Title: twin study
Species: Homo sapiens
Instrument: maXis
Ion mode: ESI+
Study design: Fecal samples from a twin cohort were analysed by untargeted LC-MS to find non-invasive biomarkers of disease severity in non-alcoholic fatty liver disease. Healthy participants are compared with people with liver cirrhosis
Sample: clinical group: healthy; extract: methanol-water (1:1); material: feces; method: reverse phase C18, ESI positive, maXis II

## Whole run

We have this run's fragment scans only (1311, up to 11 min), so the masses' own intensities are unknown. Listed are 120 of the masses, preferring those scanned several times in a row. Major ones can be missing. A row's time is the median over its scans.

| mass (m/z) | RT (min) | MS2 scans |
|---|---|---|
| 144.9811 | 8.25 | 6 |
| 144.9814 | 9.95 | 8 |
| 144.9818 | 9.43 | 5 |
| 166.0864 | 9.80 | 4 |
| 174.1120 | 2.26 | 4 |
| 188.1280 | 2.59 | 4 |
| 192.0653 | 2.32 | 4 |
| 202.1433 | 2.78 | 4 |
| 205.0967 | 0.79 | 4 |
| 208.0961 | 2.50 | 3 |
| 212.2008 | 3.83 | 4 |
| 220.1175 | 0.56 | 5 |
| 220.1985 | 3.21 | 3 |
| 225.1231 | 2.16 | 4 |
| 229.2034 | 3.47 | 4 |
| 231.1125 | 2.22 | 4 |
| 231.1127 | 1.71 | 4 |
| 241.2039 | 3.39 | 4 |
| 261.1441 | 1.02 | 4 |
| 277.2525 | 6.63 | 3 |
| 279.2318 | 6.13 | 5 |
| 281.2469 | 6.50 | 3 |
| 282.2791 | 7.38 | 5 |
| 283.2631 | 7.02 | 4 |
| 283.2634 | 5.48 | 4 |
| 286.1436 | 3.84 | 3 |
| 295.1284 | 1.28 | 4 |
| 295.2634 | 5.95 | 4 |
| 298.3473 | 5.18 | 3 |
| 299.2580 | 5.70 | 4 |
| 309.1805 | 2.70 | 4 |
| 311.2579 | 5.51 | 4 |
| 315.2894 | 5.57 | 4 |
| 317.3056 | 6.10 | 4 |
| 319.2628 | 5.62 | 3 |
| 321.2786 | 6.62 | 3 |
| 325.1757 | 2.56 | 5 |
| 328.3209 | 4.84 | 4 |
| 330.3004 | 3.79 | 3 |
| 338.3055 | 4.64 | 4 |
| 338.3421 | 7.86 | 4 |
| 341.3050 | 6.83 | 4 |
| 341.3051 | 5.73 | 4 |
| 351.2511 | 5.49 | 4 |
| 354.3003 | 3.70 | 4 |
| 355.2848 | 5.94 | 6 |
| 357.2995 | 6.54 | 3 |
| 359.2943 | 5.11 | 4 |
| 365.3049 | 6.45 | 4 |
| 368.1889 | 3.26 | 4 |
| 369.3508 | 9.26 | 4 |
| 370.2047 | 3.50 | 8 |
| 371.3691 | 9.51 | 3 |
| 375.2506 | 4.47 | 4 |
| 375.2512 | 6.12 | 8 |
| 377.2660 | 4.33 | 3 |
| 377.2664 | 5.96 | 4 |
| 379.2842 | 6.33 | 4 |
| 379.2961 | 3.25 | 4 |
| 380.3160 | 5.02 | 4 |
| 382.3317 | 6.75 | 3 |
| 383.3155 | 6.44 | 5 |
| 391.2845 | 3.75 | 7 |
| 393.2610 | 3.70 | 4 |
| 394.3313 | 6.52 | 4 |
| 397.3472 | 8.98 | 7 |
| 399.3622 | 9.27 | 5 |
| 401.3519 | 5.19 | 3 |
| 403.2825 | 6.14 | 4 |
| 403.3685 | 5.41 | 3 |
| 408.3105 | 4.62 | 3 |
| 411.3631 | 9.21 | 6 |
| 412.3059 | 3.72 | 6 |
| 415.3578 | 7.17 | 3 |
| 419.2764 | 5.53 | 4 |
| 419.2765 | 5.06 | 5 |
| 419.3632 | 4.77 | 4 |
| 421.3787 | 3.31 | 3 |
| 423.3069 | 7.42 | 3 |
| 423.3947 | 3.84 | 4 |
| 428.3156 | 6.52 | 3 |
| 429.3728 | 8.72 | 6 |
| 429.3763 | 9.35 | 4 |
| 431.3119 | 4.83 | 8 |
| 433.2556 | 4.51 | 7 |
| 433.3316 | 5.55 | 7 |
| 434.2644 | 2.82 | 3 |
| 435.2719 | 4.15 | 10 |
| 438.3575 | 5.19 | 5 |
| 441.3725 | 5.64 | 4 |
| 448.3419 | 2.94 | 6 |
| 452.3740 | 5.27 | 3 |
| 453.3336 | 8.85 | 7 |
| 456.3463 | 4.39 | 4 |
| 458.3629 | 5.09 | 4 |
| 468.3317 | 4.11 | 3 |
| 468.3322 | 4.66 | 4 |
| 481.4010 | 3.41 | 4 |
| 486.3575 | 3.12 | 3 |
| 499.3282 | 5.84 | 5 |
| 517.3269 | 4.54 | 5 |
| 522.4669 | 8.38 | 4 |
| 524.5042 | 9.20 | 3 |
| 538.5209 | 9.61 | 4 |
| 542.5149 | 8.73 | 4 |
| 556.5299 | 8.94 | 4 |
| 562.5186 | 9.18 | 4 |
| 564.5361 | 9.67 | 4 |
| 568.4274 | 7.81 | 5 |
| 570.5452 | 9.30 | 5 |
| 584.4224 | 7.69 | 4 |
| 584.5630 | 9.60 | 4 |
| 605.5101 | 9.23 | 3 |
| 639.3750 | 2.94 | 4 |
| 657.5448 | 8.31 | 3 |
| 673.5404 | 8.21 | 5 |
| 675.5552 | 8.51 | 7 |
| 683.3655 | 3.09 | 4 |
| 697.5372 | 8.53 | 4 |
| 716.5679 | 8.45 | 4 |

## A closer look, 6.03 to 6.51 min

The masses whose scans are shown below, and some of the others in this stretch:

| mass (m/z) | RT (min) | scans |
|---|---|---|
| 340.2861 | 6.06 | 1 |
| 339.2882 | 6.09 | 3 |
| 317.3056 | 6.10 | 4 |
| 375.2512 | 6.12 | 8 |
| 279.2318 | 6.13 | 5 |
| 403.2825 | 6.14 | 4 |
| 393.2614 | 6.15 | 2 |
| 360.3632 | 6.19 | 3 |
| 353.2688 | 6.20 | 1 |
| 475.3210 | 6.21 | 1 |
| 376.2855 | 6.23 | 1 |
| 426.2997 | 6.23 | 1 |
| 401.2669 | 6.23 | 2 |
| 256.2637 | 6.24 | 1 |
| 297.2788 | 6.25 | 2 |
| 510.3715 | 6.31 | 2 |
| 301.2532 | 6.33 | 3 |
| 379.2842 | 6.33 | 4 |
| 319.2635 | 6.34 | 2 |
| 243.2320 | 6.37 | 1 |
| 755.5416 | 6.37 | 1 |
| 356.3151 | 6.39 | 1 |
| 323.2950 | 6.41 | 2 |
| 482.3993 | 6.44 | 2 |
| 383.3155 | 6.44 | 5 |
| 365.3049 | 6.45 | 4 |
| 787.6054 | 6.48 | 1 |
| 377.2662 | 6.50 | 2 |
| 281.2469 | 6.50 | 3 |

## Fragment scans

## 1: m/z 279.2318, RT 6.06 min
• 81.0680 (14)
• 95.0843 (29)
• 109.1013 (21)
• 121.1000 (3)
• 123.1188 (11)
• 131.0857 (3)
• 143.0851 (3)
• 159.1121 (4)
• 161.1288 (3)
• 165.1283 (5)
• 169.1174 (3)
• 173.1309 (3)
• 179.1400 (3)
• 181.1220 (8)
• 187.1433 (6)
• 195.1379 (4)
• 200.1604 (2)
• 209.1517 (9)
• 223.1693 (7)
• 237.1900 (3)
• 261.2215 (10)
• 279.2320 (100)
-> Ion formula C18H31O2+; adduct and structure open. Confidence 1.00. Likely class: Fatty Acyls.
Annotated peaks:
  279.2320: C18H31O2+ (precursor)
  261.2215: C18H29O+ (H2O lost)
  223.1693: C14H23O2+ (C4H8 lost)
  209.1517: C13H21O2+ (C5H10 lost)
  195.1379: C12H19O2+ (C6H12 lost)
  181.1220: C11H17O2+ (C7H14 lost)
  143.0851: C11H11+
  131.0857: C10H11+
  121.1000: C9H13+
  109.1013: C8H13+
  95.0843: C7H11+

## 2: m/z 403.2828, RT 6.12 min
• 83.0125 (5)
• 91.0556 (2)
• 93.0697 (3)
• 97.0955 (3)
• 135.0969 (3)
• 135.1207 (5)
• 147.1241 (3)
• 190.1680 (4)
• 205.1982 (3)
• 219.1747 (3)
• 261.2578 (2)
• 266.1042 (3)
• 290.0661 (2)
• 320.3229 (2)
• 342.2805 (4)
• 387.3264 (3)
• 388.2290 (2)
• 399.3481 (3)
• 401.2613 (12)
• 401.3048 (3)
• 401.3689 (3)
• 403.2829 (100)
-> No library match. Formula: undetermined. Small ions: 147.1241 C5H15N4O+, 93.0697 C7H9+, 83.0125 C4H3O2+.

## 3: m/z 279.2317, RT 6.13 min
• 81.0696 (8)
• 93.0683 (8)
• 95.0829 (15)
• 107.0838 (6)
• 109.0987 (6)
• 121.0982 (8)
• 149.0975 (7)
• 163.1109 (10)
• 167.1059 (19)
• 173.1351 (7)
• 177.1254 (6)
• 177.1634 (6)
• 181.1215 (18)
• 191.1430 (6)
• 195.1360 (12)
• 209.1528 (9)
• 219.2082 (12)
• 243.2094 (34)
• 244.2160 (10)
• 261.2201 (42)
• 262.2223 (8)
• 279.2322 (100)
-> Tentatively the lipid FA 18:3 (C18H30O2, [M+H]+). Confidence 0.66.
Annotated peaks:
  279.2322: C18H31O2+ (precursor)
  261.2201: C18H29O+ (H2O lost)
  244.2160: C18H28+•
  243.2094: C18H27+ (2 H2O lost)
  219.2082: C16H27+ (C2H4O2 lost)
  209.1528: C13H21O2+ (C5H10 lost)
  195.1360: C12H19O2+ (C6H12 lost)
  191.1430: C13H19O+ (C5H12O lost)
  181.1215: C11H17O2+ (C7H14 lost)
  177.1634: C13H21+
  177.1254: C12H17O+
  167.1059: C10H15O2+
  163.1109: C11H15O+
  93.0683: C7H9+
  81.0696: C6H9+

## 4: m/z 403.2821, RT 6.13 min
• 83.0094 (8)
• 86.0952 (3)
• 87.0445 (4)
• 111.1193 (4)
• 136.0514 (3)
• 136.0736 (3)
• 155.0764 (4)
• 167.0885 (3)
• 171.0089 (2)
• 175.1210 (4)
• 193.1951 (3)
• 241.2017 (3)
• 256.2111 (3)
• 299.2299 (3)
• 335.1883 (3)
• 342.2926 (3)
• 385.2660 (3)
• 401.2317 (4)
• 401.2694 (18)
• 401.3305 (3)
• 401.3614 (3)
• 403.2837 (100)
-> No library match. Formula: undetermined. Small ions: 87.0445 C4H7O2+, 86.0952 C5H12N+. Often a marker: 86.0952 (leucine or isoleucine immonium); isomers are possible.

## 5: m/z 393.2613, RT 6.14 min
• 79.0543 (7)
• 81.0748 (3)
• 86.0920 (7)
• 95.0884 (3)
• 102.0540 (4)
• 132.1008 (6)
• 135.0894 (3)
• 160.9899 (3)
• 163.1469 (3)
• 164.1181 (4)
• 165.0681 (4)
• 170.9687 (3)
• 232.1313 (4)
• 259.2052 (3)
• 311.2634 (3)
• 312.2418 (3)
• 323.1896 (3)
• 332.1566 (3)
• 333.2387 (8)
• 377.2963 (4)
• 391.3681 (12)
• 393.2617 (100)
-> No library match. Formula: undetermined. Mass differences fit C2H4O2 to 333.2387. Small ions: 163.1469 C12H19+, 102.0540 C4H8NO2+, 79.0543 C6H7+.

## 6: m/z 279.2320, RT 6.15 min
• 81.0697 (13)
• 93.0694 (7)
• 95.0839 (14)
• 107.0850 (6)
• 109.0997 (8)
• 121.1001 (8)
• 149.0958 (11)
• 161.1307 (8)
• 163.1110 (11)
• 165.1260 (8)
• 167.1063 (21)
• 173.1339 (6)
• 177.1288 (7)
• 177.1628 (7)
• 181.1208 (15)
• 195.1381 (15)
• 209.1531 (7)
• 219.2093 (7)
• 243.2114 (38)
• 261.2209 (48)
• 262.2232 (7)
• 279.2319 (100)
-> Ion formula C18H31O2+; adduct and structure open. Confidence 1.00. Likely class: Fatty Acyls.
Annotated peaks:
  279.2319: C18H31O2+ (precursor)
  261.2209: C18H29O+ (H2O lost)
  243.2114: C18H27+ (2 H2O lost)
  219.2093: C16H27+ (C2H4O2 lost)
  209.1531: C13H21O2+ (C5H10 lost)
  195.1381: C12H19O2+ (C6H12 lost)
  181.1208: C11H17O2+ (C7H14 lost)
  177.1628: C13H21+
  167.1063: C10H15O2+
  165.1260: C11H17O+
  163.1110: C11H15O+
  161.1307: C12H17+
  149.0958: C10H13O+
  121.1001: C9H13+
  109.0997: C8H13+
  107.0850: C8H11+
  95.0839: C7H11+
  93.0694: C7H9+
  81.0697: C6H9+

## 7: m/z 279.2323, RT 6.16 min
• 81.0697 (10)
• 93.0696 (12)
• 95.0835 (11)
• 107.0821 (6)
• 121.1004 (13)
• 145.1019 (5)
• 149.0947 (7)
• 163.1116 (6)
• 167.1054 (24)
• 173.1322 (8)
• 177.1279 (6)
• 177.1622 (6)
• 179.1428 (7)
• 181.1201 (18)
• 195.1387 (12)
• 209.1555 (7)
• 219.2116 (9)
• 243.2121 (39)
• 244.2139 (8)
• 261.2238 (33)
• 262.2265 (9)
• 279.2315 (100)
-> Ion formula C18H31O2+; adduct and structure open. This scan alone may not settle the call.

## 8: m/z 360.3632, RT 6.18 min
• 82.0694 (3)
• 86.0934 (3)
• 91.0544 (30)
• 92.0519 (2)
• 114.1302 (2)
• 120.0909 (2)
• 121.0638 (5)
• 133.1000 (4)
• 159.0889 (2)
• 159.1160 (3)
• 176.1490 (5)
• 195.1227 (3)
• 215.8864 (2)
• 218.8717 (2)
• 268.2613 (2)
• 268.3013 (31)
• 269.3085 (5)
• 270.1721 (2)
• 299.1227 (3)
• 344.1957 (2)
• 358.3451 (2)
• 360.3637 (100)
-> Ion formula C25H46N+; adduct and structure open.

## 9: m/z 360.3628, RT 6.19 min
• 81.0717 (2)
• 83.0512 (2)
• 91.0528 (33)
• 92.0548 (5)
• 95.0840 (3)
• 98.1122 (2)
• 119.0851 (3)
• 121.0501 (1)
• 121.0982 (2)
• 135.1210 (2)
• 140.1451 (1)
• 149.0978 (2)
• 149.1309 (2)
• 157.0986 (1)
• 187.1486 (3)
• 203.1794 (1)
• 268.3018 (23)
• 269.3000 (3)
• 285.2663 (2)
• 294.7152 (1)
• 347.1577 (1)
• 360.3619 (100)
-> Tentatively Cetalkonium, CCCCCCCCCCCCCCCC[N+](C)(C)Cc1ccccc1 or a related isomer (C25H46N, [M]+). Confidence 0.58. Likely class: Benzene and substituted derivatives. This scan alone may not settle the call.
Annotated peaks:
  360.3619: C25H46N+ (precursor)
  203.1794: C15H23+
  187.1486: C14H19+
  149.1309: C11H17+
  119.0851: C9H11+
  95.0840: C7H11+
  91.0528: C7H7+

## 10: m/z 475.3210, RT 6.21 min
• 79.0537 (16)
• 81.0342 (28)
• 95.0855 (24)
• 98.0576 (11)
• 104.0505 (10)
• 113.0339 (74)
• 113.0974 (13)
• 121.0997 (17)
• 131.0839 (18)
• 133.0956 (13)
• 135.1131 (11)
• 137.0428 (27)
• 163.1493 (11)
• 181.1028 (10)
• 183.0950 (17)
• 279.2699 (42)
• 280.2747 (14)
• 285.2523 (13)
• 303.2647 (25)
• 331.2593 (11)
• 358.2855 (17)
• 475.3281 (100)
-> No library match. Formula: undetermined. Small ions: 133.0956 C5H13N2O2+, 95.0855 C7H11+, 81.0342 C5H5O+, 79.0537 C6H7+.

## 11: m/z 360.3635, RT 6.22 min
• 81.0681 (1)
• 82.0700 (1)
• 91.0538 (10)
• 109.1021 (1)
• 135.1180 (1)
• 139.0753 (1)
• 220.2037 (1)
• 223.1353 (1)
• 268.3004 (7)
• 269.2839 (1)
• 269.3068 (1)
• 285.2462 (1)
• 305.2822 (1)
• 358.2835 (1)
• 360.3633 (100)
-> Tentatively Cetalkonium, CCCCCCCCCCCCCCCC[N+](C)(C)Cc1ccccc1 or a related isomer (C25H46N, [M]+). Confidence 0.58. Likely class: Benzene and substituted derivatives. This scan alone may not settle the call.
Annotated peaks:
  360.3633: C25H46N+ (precursor)
  268.3004: C18H38N+ (C7H8 lost)
  220.2037: C15H26N+
  91.0538: C7H7+

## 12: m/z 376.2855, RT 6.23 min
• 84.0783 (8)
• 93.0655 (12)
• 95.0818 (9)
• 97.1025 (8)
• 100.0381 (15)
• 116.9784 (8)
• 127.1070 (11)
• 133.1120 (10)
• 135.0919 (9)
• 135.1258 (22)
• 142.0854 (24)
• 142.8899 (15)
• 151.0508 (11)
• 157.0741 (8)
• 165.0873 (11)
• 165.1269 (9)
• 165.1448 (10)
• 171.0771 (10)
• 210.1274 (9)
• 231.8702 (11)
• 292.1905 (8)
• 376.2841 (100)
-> Ion formula probably C23H38NO3+.

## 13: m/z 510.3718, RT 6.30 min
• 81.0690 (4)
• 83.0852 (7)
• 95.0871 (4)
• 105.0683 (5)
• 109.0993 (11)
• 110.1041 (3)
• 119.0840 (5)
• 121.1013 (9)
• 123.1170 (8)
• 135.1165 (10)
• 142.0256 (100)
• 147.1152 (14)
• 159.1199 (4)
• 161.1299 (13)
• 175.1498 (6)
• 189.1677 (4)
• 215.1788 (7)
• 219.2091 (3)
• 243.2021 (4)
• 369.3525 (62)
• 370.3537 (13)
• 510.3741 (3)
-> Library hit: CC(C)CCCC(C)C1CCC2C3CC=C4CC(OP(=O)(O)OCCN)CCC4(C)C3CCC12C; C29H52NO4P; [M+H]+.
Annotated peaks:
  510.3741: C29H53NO4P+ (precursor)
  369.3525: C27H45+ (*C1CCC2(C)C(=CCC3C2CCC2(C)C(C(C)CCCC(C)C)CCC32)C1)
  219.2091: C16H27+
  215.1788: C16H23+
  147.1152: C11H15+
  142.0256: C2H9NO4P+
  135.1165: C10H15+
  123.1170: C9H15+
  121.1013: C9H13+
  119.0840: C9H11+
  105.0683: C8H9+
  83.0852: C6H11+
  81.0690: C6H9+

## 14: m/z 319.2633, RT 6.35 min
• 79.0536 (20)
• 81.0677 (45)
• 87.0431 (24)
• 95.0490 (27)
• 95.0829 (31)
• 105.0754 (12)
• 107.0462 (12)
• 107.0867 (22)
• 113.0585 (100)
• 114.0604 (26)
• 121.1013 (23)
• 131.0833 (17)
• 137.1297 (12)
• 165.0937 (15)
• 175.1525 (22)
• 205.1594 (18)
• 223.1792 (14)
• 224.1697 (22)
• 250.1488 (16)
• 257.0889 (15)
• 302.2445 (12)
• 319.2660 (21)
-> Ion formula C21H35O2+; adduct and structure open. Much of the strong signal is not assigned to this ion.

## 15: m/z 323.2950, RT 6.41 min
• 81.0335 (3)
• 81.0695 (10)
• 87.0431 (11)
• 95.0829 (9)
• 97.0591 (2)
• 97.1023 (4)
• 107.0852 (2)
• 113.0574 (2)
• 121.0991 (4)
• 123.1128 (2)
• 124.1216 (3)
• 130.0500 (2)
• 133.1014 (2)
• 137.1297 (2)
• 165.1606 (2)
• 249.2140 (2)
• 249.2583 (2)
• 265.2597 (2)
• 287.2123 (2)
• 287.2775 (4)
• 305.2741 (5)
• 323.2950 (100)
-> Ion formula C21H39O2+; adduct and structure open.

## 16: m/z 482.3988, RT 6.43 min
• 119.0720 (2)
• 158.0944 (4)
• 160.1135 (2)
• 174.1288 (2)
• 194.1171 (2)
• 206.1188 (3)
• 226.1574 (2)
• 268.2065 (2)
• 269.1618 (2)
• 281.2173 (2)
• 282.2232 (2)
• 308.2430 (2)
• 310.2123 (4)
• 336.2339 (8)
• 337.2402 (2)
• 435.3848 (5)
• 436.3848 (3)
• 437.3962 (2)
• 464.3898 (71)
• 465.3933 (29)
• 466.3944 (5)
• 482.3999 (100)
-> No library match. Ranked ion formulas (unconfirmed): C32H52NO2+, score 0.93. Top candidate: [M+H]+ of C32H51NO2.

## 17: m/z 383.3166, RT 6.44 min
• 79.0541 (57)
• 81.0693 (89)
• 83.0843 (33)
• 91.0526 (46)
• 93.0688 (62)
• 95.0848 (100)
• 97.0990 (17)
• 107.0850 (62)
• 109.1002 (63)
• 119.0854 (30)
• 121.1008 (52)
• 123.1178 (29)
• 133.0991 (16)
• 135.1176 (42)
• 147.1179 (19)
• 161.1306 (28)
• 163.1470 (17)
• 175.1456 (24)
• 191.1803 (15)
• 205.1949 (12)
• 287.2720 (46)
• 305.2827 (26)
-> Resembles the [M+H]+ spectrum of Avocadene 2-acetate (C=CCCCCCCCCCCCC(O)CC(CO)OC(C)=O, m/z 329.2686); the precursor differs by +C4H6. Ion C23H43O4+, neutral C23H42O4. The scaffold is a hypothesis.
Annotated peaks:
  305.2827: C21H37O+ (C2H6O3 lost)
  287.2720: C21H35+
  205.1949: C15H25+
  163.1470: C12H19+
  161.1306: C12H17+
  121.1008: C9H13+
  109.1002: C8H13+
  107.0850: C8H11+
  95.0848: C7H11+
  93.0688: C7H9+
  83.0843: C6H11+
  81.0693: C6H9+
  79.0541: C6H7+

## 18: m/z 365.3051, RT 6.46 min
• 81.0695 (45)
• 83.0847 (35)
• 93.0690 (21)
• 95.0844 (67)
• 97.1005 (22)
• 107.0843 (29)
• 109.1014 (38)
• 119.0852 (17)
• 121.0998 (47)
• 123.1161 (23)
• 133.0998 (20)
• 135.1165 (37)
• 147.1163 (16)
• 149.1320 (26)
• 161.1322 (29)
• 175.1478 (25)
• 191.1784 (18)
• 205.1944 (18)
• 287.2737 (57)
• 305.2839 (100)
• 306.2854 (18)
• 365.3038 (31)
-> Appears at about the same time as scan 17, and the two masses fit one molecule, C23H42O4, as [M+H]+ there and [M+H-H2O]+ here. The ion is then C23H41O3+.
Annotated peaks:
  365.3038: C23H41O3+ (precursor)
  305.2839: C21H37O+ (C2H4O2 lost)
  287.2737: C21H35+ (C2H6O3 lost)
  205.1944: C15H25+
  191.1784: C14H23+
  175.1478: C13H19+
  161.1322: C12H17+
  149.1320: C11H17+
  147.1163: C11H15+
  135.1165: C10H15+
  133.0998: C10H13+
  123.1161: C9H15+
  121.0998: C9H13+
  119.0852: C9H11+
  109.1014: C8H13+
  107.0843: C8H11+
  97.1005: C7H13+
  95.0844: C7H11+
  93.0690: C7H9+
  83.0847: C6H11+
  81.0695: C6H9+

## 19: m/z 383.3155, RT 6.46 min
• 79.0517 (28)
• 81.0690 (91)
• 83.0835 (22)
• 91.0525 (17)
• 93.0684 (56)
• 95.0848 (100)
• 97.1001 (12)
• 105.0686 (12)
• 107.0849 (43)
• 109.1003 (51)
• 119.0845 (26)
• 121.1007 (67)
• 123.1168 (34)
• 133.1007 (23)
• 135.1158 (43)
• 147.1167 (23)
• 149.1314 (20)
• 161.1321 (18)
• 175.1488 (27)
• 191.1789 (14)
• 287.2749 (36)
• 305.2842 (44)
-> C23H43O4+; most likely C23H42O4 as [M+H]+. No structure assigned. Confidence 0.93.
Annotated peaks:
  305.2842: C21H37O+ (C2H6O3 lost)
  191.1789: C14H23+
  161.1321: C12H17+
  149.1314: C11H17+
  147.1167: C11H15+
  135.1158: C10H15+
  133.1007: C10H13+
  123.1168: C9H15+
  121.1007: C9H13+
  119.0845: C9H11+
  109.1003: C8H13+
  107.0849: C8H11+
  105.0686: C8H9+
  97.1001: C7H13+
  95.0848: C7H11+
  93.0684: C7H9+
  81.0690: C6H9+
Chance of each structure for C23H42O4 [M+H]+:
  37% 2,4-dihydroxyhenicosa-12,15-dienyl acetate, CCCCCC=CCC=CCCCCCCCC(O)CC(O)COC(C)=O
  63% other

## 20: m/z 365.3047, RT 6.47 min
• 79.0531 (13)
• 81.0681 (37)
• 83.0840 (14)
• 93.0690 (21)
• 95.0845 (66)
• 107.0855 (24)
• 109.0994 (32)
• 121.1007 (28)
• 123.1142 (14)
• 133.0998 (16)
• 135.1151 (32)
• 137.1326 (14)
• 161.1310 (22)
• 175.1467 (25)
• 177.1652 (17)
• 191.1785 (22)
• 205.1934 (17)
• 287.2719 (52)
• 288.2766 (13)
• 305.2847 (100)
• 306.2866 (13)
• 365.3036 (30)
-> Elutes with scan 17, and together they fit one molecule, C23H42O4, as [M+H]+ there and [M+H-H2O]+ here. So this ion is probably C23H41O3+.
Annotated peaks:
  365.3036: C23H41O3+ (precursor)
  305.2847: C21H37O+ (C2H4O2 lost)
  287.2719: C21H35+ (C2H6O3 lost)
  205.1934: C15H25+
  191.1785: C14H23+
  175.1467: C13H19+
  161.1310: C12H17+
  137.1326: C10H17+
  135.1151: C10H15+
  133.0998: C10H13+
  121.1007: C9H13+
  107.0855: C8H11+
  95.0845: C7H11+
  93.0690: C7H9+
  83.0840: C6H11+
  79.0531: C6H7+

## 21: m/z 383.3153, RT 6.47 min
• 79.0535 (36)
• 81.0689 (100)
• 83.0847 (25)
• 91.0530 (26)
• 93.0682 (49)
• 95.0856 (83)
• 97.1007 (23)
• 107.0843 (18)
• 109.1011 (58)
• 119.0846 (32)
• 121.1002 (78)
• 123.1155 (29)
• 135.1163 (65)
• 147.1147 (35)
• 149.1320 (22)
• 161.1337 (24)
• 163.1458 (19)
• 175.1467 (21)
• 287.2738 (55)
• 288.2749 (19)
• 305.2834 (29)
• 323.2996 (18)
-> C23H43O4+; most likely C23H42O4 as [M+H]+. No structure assigned. Confidence 0.93. Likely class: Fatty Acyls.
Annotated peaks:
  305.2834: C21H37O+ (C2H6O3 lost)
  287.2738: C21H35+
  175.1467: C13H19+
  149.1320: C11H17+
  135.1163: C10H15+
  123.1155: C9H15+
  121.1002: C9H13+
  119.0846: C9H11+
  109.1011: C8H13+
  107.0843: C8H11+
  97.1007: C7H13+
  95.0856: C7H11+
  91.0530: C7H7+
  83.0847: C6H11+
  81.0689: C6H9+
  79.0535: C6H7+
Chance of each structure for C23H42O4 [M+H]+:
  37% 2,4-dihydroxyhenicosa-12,15-dienyl acetate, CCCCCC=CCC=CCCCCCCCC(O)CC(O)COC(C)=O
  63% other

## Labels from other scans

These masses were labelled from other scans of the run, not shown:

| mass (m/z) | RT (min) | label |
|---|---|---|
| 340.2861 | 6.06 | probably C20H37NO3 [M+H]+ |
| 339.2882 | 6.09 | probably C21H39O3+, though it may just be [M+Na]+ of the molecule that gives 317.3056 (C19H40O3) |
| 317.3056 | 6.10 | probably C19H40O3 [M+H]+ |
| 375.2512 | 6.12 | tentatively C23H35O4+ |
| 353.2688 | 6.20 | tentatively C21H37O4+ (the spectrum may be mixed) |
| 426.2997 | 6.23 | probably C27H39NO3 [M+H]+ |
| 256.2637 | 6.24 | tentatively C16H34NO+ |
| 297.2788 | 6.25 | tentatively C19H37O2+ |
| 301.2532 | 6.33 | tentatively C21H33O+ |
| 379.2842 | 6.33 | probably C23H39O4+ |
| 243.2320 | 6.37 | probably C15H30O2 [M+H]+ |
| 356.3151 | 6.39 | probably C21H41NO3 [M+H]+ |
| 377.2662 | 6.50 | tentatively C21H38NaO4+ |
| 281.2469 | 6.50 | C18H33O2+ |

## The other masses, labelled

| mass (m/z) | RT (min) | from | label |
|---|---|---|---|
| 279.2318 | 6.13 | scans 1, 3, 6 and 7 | tentatively FA 18:3, C18H30O2 [M+H]+ |
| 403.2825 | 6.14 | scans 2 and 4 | unknown |
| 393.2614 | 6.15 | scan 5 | unknown |
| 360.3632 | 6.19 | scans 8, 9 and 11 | tentatively Cetalkonium or an isomer, C25H46N [M]+, usually a lab contaminant |
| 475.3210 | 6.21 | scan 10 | unknown |
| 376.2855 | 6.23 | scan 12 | tentatively C23H38NO3+ |
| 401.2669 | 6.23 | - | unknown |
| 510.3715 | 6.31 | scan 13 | putatively CC(C)CCCC(C)C1CCC2C3CC=C4CC(OP(=O)(O)OCCN)CCC4(C)C3CCC12C, C29H52NO4P [M+H]+ |
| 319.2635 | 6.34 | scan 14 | probably C21H35O2+ (the spectrum may be mixed) |
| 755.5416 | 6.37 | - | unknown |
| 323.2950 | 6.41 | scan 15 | probably C21H39O2+ |
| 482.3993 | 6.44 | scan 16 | unknown |
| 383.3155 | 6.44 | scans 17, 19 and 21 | probably C23H42O4 [M+H]+ |
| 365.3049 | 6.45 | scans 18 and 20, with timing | probably [M+H-H2O]+ of the molecule that gives 383.3155 (C23H42O4) |
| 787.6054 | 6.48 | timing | probably [2M+Na]+ of the molecule that gives 383.3155 (C23H42O4) |

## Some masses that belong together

- At 6.44 min, 3 masses probably come from one molecule, C23H42O4: 383.3155 [M+H]+, 365.3049 [M+H-H2O]+ and 787.6054 [2M+Na]+.